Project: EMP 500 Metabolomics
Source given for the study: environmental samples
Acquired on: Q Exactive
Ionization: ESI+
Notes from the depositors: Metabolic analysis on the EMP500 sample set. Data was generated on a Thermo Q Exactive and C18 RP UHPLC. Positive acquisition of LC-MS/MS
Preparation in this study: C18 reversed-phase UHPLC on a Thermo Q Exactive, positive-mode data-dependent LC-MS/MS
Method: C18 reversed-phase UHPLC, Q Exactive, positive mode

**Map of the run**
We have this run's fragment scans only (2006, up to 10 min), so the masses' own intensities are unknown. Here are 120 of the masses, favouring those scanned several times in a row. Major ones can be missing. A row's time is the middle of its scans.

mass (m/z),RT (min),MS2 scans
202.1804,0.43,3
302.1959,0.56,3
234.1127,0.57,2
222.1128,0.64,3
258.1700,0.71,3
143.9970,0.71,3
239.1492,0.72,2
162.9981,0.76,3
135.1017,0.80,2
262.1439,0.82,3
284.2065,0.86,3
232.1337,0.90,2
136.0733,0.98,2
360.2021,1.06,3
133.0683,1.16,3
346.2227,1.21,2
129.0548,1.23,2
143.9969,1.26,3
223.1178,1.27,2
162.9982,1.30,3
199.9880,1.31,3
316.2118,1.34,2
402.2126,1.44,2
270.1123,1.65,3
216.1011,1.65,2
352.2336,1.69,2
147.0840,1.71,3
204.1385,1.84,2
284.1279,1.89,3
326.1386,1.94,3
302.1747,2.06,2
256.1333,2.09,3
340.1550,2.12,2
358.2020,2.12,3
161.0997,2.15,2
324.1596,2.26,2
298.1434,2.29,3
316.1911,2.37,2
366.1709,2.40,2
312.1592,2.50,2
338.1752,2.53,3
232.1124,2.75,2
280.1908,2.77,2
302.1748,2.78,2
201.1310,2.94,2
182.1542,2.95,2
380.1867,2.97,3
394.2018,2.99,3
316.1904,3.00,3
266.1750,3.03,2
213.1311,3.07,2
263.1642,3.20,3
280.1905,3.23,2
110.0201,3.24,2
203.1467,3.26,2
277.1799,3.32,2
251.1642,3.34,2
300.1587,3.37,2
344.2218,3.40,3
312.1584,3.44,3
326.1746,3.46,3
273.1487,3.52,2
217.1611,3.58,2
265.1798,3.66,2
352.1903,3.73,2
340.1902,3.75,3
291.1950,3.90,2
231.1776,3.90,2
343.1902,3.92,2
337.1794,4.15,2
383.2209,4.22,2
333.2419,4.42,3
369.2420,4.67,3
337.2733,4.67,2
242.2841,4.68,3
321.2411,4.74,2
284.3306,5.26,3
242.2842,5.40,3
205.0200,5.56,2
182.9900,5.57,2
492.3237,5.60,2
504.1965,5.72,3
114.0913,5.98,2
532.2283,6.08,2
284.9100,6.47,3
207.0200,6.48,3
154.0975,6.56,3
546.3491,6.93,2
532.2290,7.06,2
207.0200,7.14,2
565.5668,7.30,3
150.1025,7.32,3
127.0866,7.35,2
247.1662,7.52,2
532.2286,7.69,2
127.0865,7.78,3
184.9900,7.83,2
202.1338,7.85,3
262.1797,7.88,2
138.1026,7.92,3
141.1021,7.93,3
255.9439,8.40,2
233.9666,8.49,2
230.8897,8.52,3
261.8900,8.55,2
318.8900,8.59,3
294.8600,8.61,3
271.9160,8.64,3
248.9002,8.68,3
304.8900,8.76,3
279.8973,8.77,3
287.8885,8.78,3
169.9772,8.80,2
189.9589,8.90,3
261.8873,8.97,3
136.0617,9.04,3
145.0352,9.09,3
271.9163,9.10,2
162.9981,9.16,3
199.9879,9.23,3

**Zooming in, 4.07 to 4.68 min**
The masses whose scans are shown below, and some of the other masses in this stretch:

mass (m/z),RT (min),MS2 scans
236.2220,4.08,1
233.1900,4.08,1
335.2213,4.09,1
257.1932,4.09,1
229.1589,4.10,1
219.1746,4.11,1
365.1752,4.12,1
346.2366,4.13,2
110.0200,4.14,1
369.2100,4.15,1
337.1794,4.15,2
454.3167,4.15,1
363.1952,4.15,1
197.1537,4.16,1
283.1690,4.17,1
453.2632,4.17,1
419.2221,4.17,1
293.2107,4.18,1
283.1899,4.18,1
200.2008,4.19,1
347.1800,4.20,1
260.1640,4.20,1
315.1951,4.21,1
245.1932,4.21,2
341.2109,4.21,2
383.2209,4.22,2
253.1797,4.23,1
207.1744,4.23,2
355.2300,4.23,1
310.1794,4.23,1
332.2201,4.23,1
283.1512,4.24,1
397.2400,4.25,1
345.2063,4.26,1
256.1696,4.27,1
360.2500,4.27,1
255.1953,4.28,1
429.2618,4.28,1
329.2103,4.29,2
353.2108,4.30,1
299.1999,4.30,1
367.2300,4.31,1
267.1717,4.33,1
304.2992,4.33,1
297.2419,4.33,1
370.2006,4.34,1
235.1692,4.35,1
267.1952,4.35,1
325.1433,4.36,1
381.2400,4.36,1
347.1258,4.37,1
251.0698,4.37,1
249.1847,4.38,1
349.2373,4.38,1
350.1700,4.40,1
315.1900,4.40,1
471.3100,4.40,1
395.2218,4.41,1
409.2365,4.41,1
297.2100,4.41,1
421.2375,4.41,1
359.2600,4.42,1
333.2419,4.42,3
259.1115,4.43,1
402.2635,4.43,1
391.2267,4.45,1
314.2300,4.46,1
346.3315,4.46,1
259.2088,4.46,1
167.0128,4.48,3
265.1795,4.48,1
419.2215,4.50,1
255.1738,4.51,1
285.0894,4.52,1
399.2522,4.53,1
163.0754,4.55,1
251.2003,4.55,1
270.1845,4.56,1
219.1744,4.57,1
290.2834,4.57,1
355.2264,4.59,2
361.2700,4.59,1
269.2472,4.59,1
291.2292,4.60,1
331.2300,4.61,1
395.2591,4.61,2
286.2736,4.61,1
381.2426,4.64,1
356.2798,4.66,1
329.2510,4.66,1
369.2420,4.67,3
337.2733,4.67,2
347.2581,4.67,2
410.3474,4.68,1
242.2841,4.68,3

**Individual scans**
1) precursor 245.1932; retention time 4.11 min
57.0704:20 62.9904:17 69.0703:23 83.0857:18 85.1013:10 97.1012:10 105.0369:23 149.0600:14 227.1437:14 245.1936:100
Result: Ion C14H29OS+, likely [M+H]+ of C14H28OS; structure open.
Peak assignments: 57.0704 C4H9+ (loss of C10H20OS); 62.9904 CH3OS+ (loss of C13H26); 69.0703 C5H9+ (loss of C9H20OS); 83.0857 C6H11+ (loss of C8H18OS); 85.1013 C6H13+ (loss of C8H16OS); 97.1012 C7H13+ (loss of C7H16OS); 105.0369 C4H9OS+ (loss of C10H20); 245.1936 precursor

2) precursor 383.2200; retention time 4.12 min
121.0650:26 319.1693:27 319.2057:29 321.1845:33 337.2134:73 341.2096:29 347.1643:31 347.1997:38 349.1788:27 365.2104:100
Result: Mass differences fit H2O to 365.2104, 2 H2O to 347.1997, CH2O2 to 337.2134, CH2O2 + H2O to 319.2057.

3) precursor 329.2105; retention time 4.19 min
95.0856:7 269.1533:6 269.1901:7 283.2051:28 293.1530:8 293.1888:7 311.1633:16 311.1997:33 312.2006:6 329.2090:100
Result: Mass differences fit H2O to 311.1997, 2 H2O to 293.1888, CH2O2 to 283.2051, C2H4O2 to 269.1901. Small ions: 95.0856 C7H11+.

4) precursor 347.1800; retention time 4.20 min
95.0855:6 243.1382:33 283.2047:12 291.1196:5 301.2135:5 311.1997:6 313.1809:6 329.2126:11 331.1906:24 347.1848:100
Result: Small ions: 95.0855 C7H11+.

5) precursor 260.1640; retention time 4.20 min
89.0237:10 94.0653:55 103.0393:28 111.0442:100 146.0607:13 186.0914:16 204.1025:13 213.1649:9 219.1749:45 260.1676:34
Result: Ion C16H22NO2+, likely [M+H]+ of C16H21NO2; structure open. Likely class: Benzene and substituted derivatives.
Peak assignments: 94.0653 C6H8N+ (loss of C10H14O2); 111.0442 C6H7O2+ (loss of C10H15N); 146.0607 C9H8NO+ (loss of C7H14O); 186.0914 C12H12NO+ (loss of C4H10O); 204.1025 C12H14NO2+ (loss of C4H8); 260.1676 precursor

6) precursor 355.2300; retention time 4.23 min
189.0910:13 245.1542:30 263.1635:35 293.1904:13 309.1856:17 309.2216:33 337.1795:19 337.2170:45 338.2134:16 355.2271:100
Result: Unassigned.

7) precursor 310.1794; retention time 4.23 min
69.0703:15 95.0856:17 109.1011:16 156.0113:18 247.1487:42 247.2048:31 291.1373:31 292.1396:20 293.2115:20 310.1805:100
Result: Small ions: 109.1011 C8H13+, 95.0856 C7H11+, 69.0703 C5H9+.

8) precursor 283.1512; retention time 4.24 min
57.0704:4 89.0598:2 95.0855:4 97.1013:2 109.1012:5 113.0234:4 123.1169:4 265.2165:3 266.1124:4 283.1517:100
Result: Appears at about the same time as scan 1, and the two masses fit one molecule, C14H28OS, as [M+H]+ there and [M+K]+ here. From this scan alone: Ion C13H24NaO5+, likely [M+Na]+ of C13H24O5; structure open. Another ion of the same compound would help confirm this.
Peak assignments: 57.0704 C4H9+; 89.0598 C4H9O2+ (loss of C9H15NaO3); 95.0855 C7H11+ (loss of C6H13NaO5); 97.1013 C7H13+ (loss of C6H11NaO5); 109.1012 C8H13+ (loss of C5H11NaO5); 113.0234 C5H5O3+; 123.1169 C9H15+ (loss of C4H9NaO5); 283.1517 precursor

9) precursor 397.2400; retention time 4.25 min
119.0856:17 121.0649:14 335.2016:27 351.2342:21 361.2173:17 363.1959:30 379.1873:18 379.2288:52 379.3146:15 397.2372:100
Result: Mass differences fit H2O to 379.2288, CH2O2 to 351.2342. Candidate ion formulas, none certain: C25H33O4+ 0.59. Under C25H33O4+: assigned ions: 379.2288 C25H31O3+, 363.1959 C24H27O3+, 361.2173 C25H29O2+, 351.2342 C24H31O2+, 335.2016 C23H27O2+, 121.0649 C8H9O+, 119.0856 C9H11+.

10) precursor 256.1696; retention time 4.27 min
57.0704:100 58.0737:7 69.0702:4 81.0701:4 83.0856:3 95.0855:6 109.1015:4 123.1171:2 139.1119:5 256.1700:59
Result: Tentative composition C17H22NO+.
Peak assignments: 57.0704 C4H9+ (loss of C13H13NO); 95.0855 C7H11+ (loss of C10H11NO); 139.1119 C9H15O+ (loss of C8H7N); 256.1700 precursor

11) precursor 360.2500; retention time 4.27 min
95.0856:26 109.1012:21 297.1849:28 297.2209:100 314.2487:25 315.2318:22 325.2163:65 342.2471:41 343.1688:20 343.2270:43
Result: Composition C20H35NNaO3+; not identified further. Another ion of the same compound would help confirm this.

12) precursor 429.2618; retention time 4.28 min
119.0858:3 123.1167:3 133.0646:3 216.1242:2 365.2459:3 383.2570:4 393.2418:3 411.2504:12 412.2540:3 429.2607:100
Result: Tentative composition C24H38NaO5+.
Peak assignments: 119.0858 C9H11+; 123.1167 C9H15+; 133.0646 C9H9O+; 365.2459 C23H34NaO2+ (loss of CH2O2 + H2O); 383.2570 C23H36NaO3+ (loss of CH2O2); 411.2504 C24H36NaO4+ (loss of H2O); 429.2607 precursor

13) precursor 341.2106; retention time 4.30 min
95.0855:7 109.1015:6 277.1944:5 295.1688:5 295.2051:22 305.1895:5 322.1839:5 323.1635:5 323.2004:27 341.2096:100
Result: Composition C22H29O3+; not identified further.
Peak assignments: 95.0855 C7H11+; 109.1015 C8H13+; 277.1944 C21H25+ (loss of CH2O2 + H2O); 295.1688 C20H23O2+ (loss of C2H6O); 295.2051 C21H27O+ (loss of CH2O2); 305.1895 C22H25O+ (loss of 2 H2O); 323.2004 C22H27O2+ (loss of H2O); 341.2096 precursor

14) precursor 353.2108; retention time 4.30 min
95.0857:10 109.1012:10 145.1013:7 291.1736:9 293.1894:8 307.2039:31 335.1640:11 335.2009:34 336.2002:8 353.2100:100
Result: Ion C23H29O3+, likely [M+H]+ of C23H28O3; structure open.
Peak assignments: 95.0857 C7H11+; 109.1012 C8H13+; 145.1013 C11H13+; 291.1736 C21H23O+ (loss of C2H6O2); 293.1894 C21H25O+ (loss of C2H4O2); 335.2009 C23H27O2+ (loss of H2O); 353.2100 precursor
Structure candidates, most likely first: CC12CCC3C(CCC4CC(=O)CCC43C)C1=CC=C2C1=CC(=O)OC1 as [M+H]+ (0.29); cannogenin, CC12CCC3C(CCC4CC(O)CCC43C=O)C1(O)CCC2C1=CC(=O)OC1 as [M+H-2H2O]+ (0.08); CC12CCC(O)CC1CCC1C2CC(=O)C2(C)C(C3=CC(=O)OC3)CCC12O as [M+H-2H2O]+ (0.04); something else (0.59)

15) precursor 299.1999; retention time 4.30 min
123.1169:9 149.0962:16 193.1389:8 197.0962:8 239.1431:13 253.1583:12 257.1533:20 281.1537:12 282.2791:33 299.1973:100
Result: Mass differences fit C3H6 to 257.1533, C2H6O to 253.1583. Small ions: 123.1169 C9H15+.

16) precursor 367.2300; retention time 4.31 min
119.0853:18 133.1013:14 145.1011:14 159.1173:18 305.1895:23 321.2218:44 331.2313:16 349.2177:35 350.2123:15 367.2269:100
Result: Small ions: 159.1173 C12H15+, 145.1011 C11H13+, 133.1013 C10H13+, 119.0853 C9H11+.

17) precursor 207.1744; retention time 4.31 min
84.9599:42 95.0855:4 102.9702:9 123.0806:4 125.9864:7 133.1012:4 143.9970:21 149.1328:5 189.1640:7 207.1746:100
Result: Composition C14H23O+; not identified further.

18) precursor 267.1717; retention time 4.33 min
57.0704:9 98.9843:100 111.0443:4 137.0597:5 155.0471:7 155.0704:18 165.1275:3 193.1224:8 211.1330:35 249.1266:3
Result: Likely Tributyl phosphate, CCCCOP(=O)(OCCCC)OCCCC (C12H27O4P, [M+H]+). Likely class: Organic phosphoric acids and derivatives.
Peak assignments: 57.0704 C4H9+ from *CCCC; 98.9843 H4O4P+ (loss of C12H24); 155.0471 C4H12O4P+ (loss of C8H16)
Structure candidates for C12H27O4P [M+H]+, most likely first: Tributyl phosphate, CCCCOP(=O)(OCCCC)OCCCC (0.73); Triisobutyl phosphate, CC(C)COP(=O)(OCC(C)C)OCC(C)C (0.06); tritert-butyl phosphate, CC(C)(C)OP(=O)(OC(C)(C)C)OC(C)(C)C (0.03); something else (0.18)

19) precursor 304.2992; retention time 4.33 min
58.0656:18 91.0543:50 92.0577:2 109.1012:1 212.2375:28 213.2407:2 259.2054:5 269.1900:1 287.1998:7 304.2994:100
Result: Tentatively Benzododecinium, CCCCCCCCCCCC[N+](C)(C)Cc1ccccc1 or a related isomer (C21H38N, [M]+). Likely class: Benzene and substituted derivatives.
Peak assignments: 58.0656 C3H8N+; 91.0543 C7H7+; 212.2375 C14H30N+ (loss of C7H8); 304.2994 precursor

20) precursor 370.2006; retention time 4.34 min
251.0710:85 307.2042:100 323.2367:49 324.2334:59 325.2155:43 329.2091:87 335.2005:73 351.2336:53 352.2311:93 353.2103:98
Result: Tentative composition C22H28NO4+. This scan alone may not settle the call.

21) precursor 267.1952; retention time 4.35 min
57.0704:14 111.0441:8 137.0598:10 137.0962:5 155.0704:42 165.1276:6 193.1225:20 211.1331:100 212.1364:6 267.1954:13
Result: Ion C16H27O3+, likely [M+H]+ of C16H26O3; structure open.
Peak assignments: 57.0704 C4H9+; 111.0441 C6H7O2+ (loss of C10H20O); 137.0598 C8H9O2+ (loss of C8H18O); 137.0962 C9H13O+ (loss of C7H14O2); 155.0704 C8H11O3+ (loss of C8H16); 165.1276 C11H17O+ (loss of C5H10O2); 193.1225 C12H17O2+ (loss of C4H10O); 211.1331 C12H19O3+ (loss of C4H8); 267.1954 precursor

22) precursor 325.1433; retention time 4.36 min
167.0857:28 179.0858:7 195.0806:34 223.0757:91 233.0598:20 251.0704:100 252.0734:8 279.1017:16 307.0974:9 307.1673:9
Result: Ion C20H21O4+, likely [M+H]+ of C20H20O4; structure open.
Peak assignments: 167.0857 C13H11+ (loss of C7H10O4); 179.0858 C14H11+ (loss of C6H10O4); 195.0806 C14H11O+ (loss of C6H10O3); 223.0757 C15H11O2+ (loss of C5H10O2); 251.0704 C16H11O3+ (loss of C4H10O); 279.1017 C18H15O3+ (loss of C2H6O)

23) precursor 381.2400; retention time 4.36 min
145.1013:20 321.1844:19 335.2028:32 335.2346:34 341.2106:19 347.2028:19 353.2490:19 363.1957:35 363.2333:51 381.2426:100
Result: Mass differences fit CH2O2 to 335.2346. Small ions: 145.1013 C11H13+.

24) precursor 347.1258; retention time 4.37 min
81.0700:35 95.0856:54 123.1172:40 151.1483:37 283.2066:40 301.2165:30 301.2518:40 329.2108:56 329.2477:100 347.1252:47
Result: Elutes with scan 22, and together they fit one molecule, C20H20O4, as [M+H]+ there and [M+Na]+ here. That would make the ion C20H20NaO4+.

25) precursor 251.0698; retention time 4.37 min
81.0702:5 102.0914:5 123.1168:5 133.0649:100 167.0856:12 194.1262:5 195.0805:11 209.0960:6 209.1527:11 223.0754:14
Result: Ion C16H11O3+, likely [M+H]+ of C16H10O3; structure open.

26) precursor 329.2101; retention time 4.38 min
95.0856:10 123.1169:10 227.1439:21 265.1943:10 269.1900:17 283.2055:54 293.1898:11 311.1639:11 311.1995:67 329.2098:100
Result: Composition C21H29O3+; not identified further.
Peak assignments: 95.0856 C7H11+; 123.1169 C9H15+; 227.1439 C16H19O+ (loss of C5H10O2); 265.1943 C20H25+ (loss of CH2O2 + H2O); 269.1900 C19H25O+ (loss of C2H4O2); 283.2055 C20H27O+ (loss of CH2O2); 293.1898 C21H25O+ (loss of 2 H2O); 311.1995 C21H27O2+ (loss of H2O); 329.2098 precursor

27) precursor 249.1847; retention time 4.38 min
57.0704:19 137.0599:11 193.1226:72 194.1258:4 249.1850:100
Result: Appears at about the same time as scan 21, and together they fit one molecule, C16H26O3, as [M+H]+ there and [M+H-H2O]+ here. Going by this scan only: Likely 3',5'-Bis(tert-butyl)-4'-hydroxyacetophenone, CC(=O)c1cc(C(C)(C)C)c(O)c(C(C)(C)C)c1 (C16H24O2, [M+H]+).
Peak assignments: 57.0704 C4H9+ from *C(C)(C)C; 137.0599 C8H9O2+ (loss of C8H16); 193.1226 C12H17O2+ from *c1cc(C(C)=O)cc(C(C)(C)C)c1O; 249.1850 precursor
Structure candidates for C16H24O2 [M+H]+, most likely first: 3',5'-Bis(tert-butyl)-4'-hydroxyacetophenone, CC(=O)c1cc(C(C)(C)C)c(O)c(C(C)(C)C)c1 (0.76); 1-(3,5-ditert-butyl-2-hydroxyphenyl)ethanone, CC(=O)c1cc(C(C)(C)C)cc(C(C)(C)C)c1O (0.03); 7-tert-butyl-2,2,8-trimethyl-3,4-dihydrochromen-6-ol, Cc1c2c(cc(O)c1C(C)(C)C)CCC(C)(C)O2 (0.03); something else (0.18)

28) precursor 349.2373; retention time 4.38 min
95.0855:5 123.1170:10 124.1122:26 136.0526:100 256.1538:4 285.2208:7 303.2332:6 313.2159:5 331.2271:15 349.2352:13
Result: Ion C21H33O4+, likely [M+H]+ of C21H32O4; structure open. This scan alone may not settle the call.
Peak assignments: 95.0855 C7H11+; 123.1170 C9H15+; 136.0526 C8H8O2+•; 285.2208 C20H29O+ (loss of CH2O2 + H2O); 303.2332 C20H31O2+ (loss of CH2O2); 313.2159 C21H29O2+ (loss of 2 H2O); 331.2271 C21H31O3+ (loss of H2O); 349.2352 precursor
Structure candidates for C21H32O4 [M+H]+, most likely first: COC(=O)C1(C)CCCC2(C)C1CCC13CC(O)(CCC21)C1(C)OC31 (0.04); COC(=O)C1(C)CCCC2(C)C1CC(O)C13C=C(C)C(O)(CCC21)C3 (0.03); COC(=O)C1(C)CCCC2(C)C1CC(O)C13CC(=O)C(C)(CCC21)C3 (0.03); something else (0.90)

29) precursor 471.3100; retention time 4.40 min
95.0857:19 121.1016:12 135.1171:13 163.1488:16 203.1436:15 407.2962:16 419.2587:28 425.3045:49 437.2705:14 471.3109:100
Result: Composition C29H43O5+; not identified further.
Peak assignments: 95.0857 C7H11+; 121.1016 C9H13+; 135.1171 C10H15+; 163.1488 C12H19+; 203.1436 C14H19O+; 407.2962 C28H39O2+ (loss of CH2O2 + H2O); 419.2587 C28H35O3+; 425.3045 C28H41O3+ (loss of CH2O2); 437.2705 C28H37O4+; 471.3109 precursor

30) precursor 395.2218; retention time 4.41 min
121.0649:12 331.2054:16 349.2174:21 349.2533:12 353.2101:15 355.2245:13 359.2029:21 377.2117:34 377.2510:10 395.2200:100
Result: Composition C25H31O4+; not identified further.
Peak assignments: 121.0649 C8H9O+; 331.2054 C24H27O+ (loss of CH2O2 + H2O); 349.2174 C24H29O2+ (loss of CH2O2); 353.2101 C23H29O3+ (loss of C2H2O); 359.2029 C25H27O2+ (loss of 2 H2O); 377.2117 C25H29O3+ (loss of H2O); 395.2200 precursor

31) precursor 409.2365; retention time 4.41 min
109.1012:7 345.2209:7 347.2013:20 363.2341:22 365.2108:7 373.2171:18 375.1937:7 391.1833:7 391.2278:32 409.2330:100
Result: Mass differences fit H2O to 391.2278, 2 H2O to 373.2171, CH2O2 + H2O to 345.2209. Candidate ion formulas, none certain: C26H33O4+ 0.88. Under C26H33O4+: fragment formulas: 391.2278 C26H31O3+, 375.1937 C25H27O3+, 373.2171 C26H29O2+, 365.2108 C24H29O3+, 363.2341 C25H31O2+, 347.2013 C24H27O2+, 345.2209 C25H29O+, 109.1012 C8H13+.

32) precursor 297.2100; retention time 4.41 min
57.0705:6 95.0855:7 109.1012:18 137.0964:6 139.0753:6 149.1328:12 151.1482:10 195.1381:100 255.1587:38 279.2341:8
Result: Small ions: 151.1482 C11H19+, 149.1328 C11H17+, 109.1012 C8H13+, 95.0855 C7H11+, 57.0705 C4H9+.

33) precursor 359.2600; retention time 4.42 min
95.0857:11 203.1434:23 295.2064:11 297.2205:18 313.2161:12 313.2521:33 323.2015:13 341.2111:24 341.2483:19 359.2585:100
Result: Tentative composition C23H35O3+.
Peak assignments: 95.0857 C7H11+; 203.1434 C14H19O+ (loss of C9H16O2); 295.2064 C21H27O+; 297.2205 C21H29O+ (loss of C2H6O2); 313.2161 C21H29O2+ (loss of C2H6O); 313.2521 C22H33O+ (loss of CH2O2); 341.2483 C23H33O2+ (loss of H2O); 359.2585 precursor

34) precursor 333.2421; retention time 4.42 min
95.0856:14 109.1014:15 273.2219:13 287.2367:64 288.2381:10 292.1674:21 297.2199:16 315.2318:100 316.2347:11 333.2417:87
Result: Composition C21H33O3+; not identified further.
Peak assignments: 95.0856 C7H11+; 109.1014 C8H13+; 273.2219 C19H29O+ (loss of C2H4O2); 287.2367 C20H31O+ (loss of CH2O2); 297.2199 C21H29O+ (loss of 2 H2O); 315.2318 C21H31O2+ (loss of H2O); 333.2417 precursor

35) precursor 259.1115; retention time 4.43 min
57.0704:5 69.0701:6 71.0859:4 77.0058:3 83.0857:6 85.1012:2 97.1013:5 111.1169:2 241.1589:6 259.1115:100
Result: Tentative composition C11H19N2O3S+.
Peak assignments: 57.0704 C4H9+; 69.0701 C5H9+ (loss of C6H10N2O3S); 71.0859 C5H11+ (loss of C6H8N2O3S); 77.0058 C2H5OS+ (loss of C9H14N2O2); 83.0857 C6H11+ (loss of C5H8N2O3S); 85.1012 C6H13+ (loss of C5H6N2O3S); 97.1013 C7H13+ (loss of C4H6N2O3S); 111.1169 C8H15+ (loss of C3H4N2O3S); 259.1115 precursor

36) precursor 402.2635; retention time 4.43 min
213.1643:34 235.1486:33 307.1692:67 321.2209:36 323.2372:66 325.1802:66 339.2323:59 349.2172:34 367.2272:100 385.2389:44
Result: Tentative composition C24H36NO4+.
Peak assignments: 213.1643 C16H21+ (loss of C8H15NO4); 307.1692 C21H23O2+; 321.2209 C23H29O+; 323.2372 C23H31O+ (loss of CH5NO3); 325.1802 C21H25O3+; 339.2323 C23H31O2+ (loss of CH5NO2); 349.2172 C24H29O2+ (loss of 2 H2O + NH3); 367.2272 C24H31O3+ (loss of H2O + NH3); 385.2389 C24H33O4+ (loss of NH3)

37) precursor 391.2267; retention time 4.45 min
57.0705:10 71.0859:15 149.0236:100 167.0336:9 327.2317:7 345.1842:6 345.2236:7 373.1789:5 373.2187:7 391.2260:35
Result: Precursor ion composition C26H31O3+; no structure assigned.
Peak assignments: 57.0705 C4H9+; 71.0859 C5H11+; 149.0236 C8H5O3+; 345.1842 C24H25O2+ (loss of C2H6O); 345.2236 C25H29O+ (loss of CH2O2); 373.2187 C26H29O2+ (loss of H2O); 391.2260 precursor

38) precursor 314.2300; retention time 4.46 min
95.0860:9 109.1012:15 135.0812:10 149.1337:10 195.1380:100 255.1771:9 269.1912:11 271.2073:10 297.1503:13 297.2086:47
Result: Ion C17H32NO4+, likely [M+NH4]+ of C17H28O4; structure open.
Peak assignments: 95.0860 C7H11+; 109.1012 C8H13+; 135.0812 C9H11O+; 149.1337 C11H17+ (loss of C6H15NO4); 195.1380 C12H19O2+ (loss of C5H13NO2)

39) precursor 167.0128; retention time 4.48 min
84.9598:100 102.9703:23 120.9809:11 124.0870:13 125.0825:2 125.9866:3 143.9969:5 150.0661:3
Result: Probably not a sample metabolite as such: calcium adduct ion, CaC5H7N2O2+.

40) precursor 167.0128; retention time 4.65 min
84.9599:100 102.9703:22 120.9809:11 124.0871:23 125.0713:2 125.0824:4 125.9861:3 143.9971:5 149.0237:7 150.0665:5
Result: Likely inorganic or metal-containing ion.

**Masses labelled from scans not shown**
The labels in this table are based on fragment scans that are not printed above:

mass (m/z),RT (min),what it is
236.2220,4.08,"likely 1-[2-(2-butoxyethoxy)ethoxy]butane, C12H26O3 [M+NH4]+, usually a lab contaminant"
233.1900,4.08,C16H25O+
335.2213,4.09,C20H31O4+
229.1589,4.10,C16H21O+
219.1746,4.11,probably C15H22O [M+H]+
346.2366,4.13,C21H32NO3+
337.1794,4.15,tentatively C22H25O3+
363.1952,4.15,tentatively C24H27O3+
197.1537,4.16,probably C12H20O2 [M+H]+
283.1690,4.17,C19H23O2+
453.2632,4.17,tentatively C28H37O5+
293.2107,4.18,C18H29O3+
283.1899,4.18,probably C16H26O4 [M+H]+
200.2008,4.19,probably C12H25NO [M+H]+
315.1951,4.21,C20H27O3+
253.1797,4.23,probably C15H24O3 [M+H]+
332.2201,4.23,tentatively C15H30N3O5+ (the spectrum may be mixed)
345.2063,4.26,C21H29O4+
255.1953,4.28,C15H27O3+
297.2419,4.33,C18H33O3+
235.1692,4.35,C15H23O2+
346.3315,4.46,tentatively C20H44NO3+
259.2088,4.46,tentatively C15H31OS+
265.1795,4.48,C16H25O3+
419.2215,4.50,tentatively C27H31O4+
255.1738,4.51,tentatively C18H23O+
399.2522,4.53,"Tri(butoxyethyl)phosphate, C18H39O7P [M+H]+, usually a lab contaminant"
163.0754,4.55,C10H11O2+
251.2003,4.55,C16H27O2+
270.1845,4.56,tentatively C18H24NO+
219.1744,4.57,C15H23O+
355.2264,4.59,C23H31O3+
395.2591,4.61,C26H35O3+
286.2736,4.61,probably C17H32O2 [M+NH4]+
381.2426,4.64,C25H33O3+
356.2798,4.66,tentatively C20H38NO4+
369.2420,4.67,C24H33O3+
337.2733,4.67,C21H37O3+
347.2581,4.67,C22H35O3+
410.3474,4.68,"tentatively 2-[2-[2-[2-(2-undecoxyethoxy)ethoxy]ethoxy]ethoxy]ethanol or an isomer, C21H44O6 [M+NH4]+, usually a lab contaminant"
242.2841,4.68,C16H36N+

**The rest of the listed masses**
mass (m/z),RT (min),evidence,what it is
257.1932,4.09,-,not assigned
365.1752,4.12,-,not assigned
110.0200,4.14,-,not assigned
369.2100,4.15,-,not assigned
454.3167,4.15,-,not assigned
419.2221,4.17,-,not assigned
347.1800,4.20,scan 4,not assigned
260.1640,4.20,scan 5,probably C16H21NO2 [M+H]+
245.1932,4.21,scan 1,probably C14H28OS [M+H]+
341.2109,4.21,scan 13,C22H29O3+
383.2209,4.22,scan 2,not assigned
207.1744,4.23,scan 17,probably C14H23O+
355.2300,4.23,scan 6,not assigned
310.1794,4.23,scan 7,not assigned
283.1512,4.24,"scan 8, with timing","probably C13H24O5 [M+Na]+, though it may just be [M+K]+ of the molecule that gives 245.1932 (C14H28OS)"
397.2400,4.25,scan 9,not assigned
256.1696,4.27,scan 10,tentatively C17H22NO+
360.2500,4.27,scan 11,probably C20H35NNaO3+
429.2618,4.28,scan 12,tentatively C24H38NaO5+
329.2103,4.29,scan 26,C21H29O3+
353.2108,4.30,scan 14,probably C23H28O3 [M+H]+
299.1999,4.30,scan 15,not assigned
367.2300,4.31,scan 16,not assigned
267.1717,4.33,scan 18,"likely Tributyl phosphate, C12H27O4P [M+H]+, usually a lab contaminant"
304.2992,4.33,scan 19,"tentatively Benzododecinium or an isomer, C21H38N [M]+, usually a lab contaminant"
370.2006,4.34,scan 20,tentatively C22H28NO4+
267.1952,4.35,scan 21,probably C16H26O3 [M+H]+
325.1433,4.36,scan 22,probably C20H20O4 [M+H]+
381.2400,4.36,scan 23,not assigned
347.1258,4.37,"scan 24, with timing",probably [M+Na]+ of the molecule that gives 325.1433 (C20H20O4)
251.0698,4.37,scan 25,probably C16H10O3 [M+H]+
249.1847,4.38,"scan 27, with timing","likely 3',5'-Bis(tert-butyl)-4'-hydroxyacetophenone, C16H24O2 [M+H]+, usually a lab contaminant, though it may just be [M+H-H2O]+ of the molecule that gives 267.1952 (C16H26O3)"
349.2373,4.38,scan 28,probably C21H32O4 [M+H]+
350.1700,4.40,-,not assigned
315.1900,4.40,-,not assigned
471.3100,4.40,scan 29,C29H43O5+
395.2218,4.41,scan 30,C25H31O4+
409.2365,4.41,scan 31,not assigned
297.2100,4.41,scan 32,not assigned
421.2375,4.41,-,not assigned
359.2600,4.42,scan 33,tentatively C23H35O3+
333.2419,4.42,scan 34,C21H33O3+
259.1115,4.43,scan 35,tentatively C11H19N2O3S+
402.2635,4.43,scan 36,tentatively C24H36NO4+
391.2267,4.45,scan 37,C26H31O3+
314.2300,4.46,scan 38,probably C17H28O4 [M+NH4]+
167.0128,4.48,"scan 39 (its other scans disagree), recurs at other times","probably a calcium adduct ion (perhaps background, or a peak's tail)"
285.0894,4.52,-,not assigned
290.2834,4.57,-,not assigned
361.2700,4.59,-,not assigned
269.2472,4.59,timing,probably [M+H]+ of the molecule that gives 286.2736 (C17H32O2)
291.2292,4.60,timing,probably [M+Na]+ of the molecule that gives 286.2736 (C17H32O2)
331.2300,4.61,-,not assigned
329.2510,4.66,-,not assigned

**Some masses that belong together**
- At 4.36 min, 2 masses probably come from one molecule, C20H20O4: 325.1433 [M+H]+ and 347.1258 [M+Na]+.
- At 4.61 min, 3 masses probably come from one molecule, C17H32O2: 286.2736 [M+NH4]+, 269.2472 [M+H]+ and 291.2292 [M+Na]+.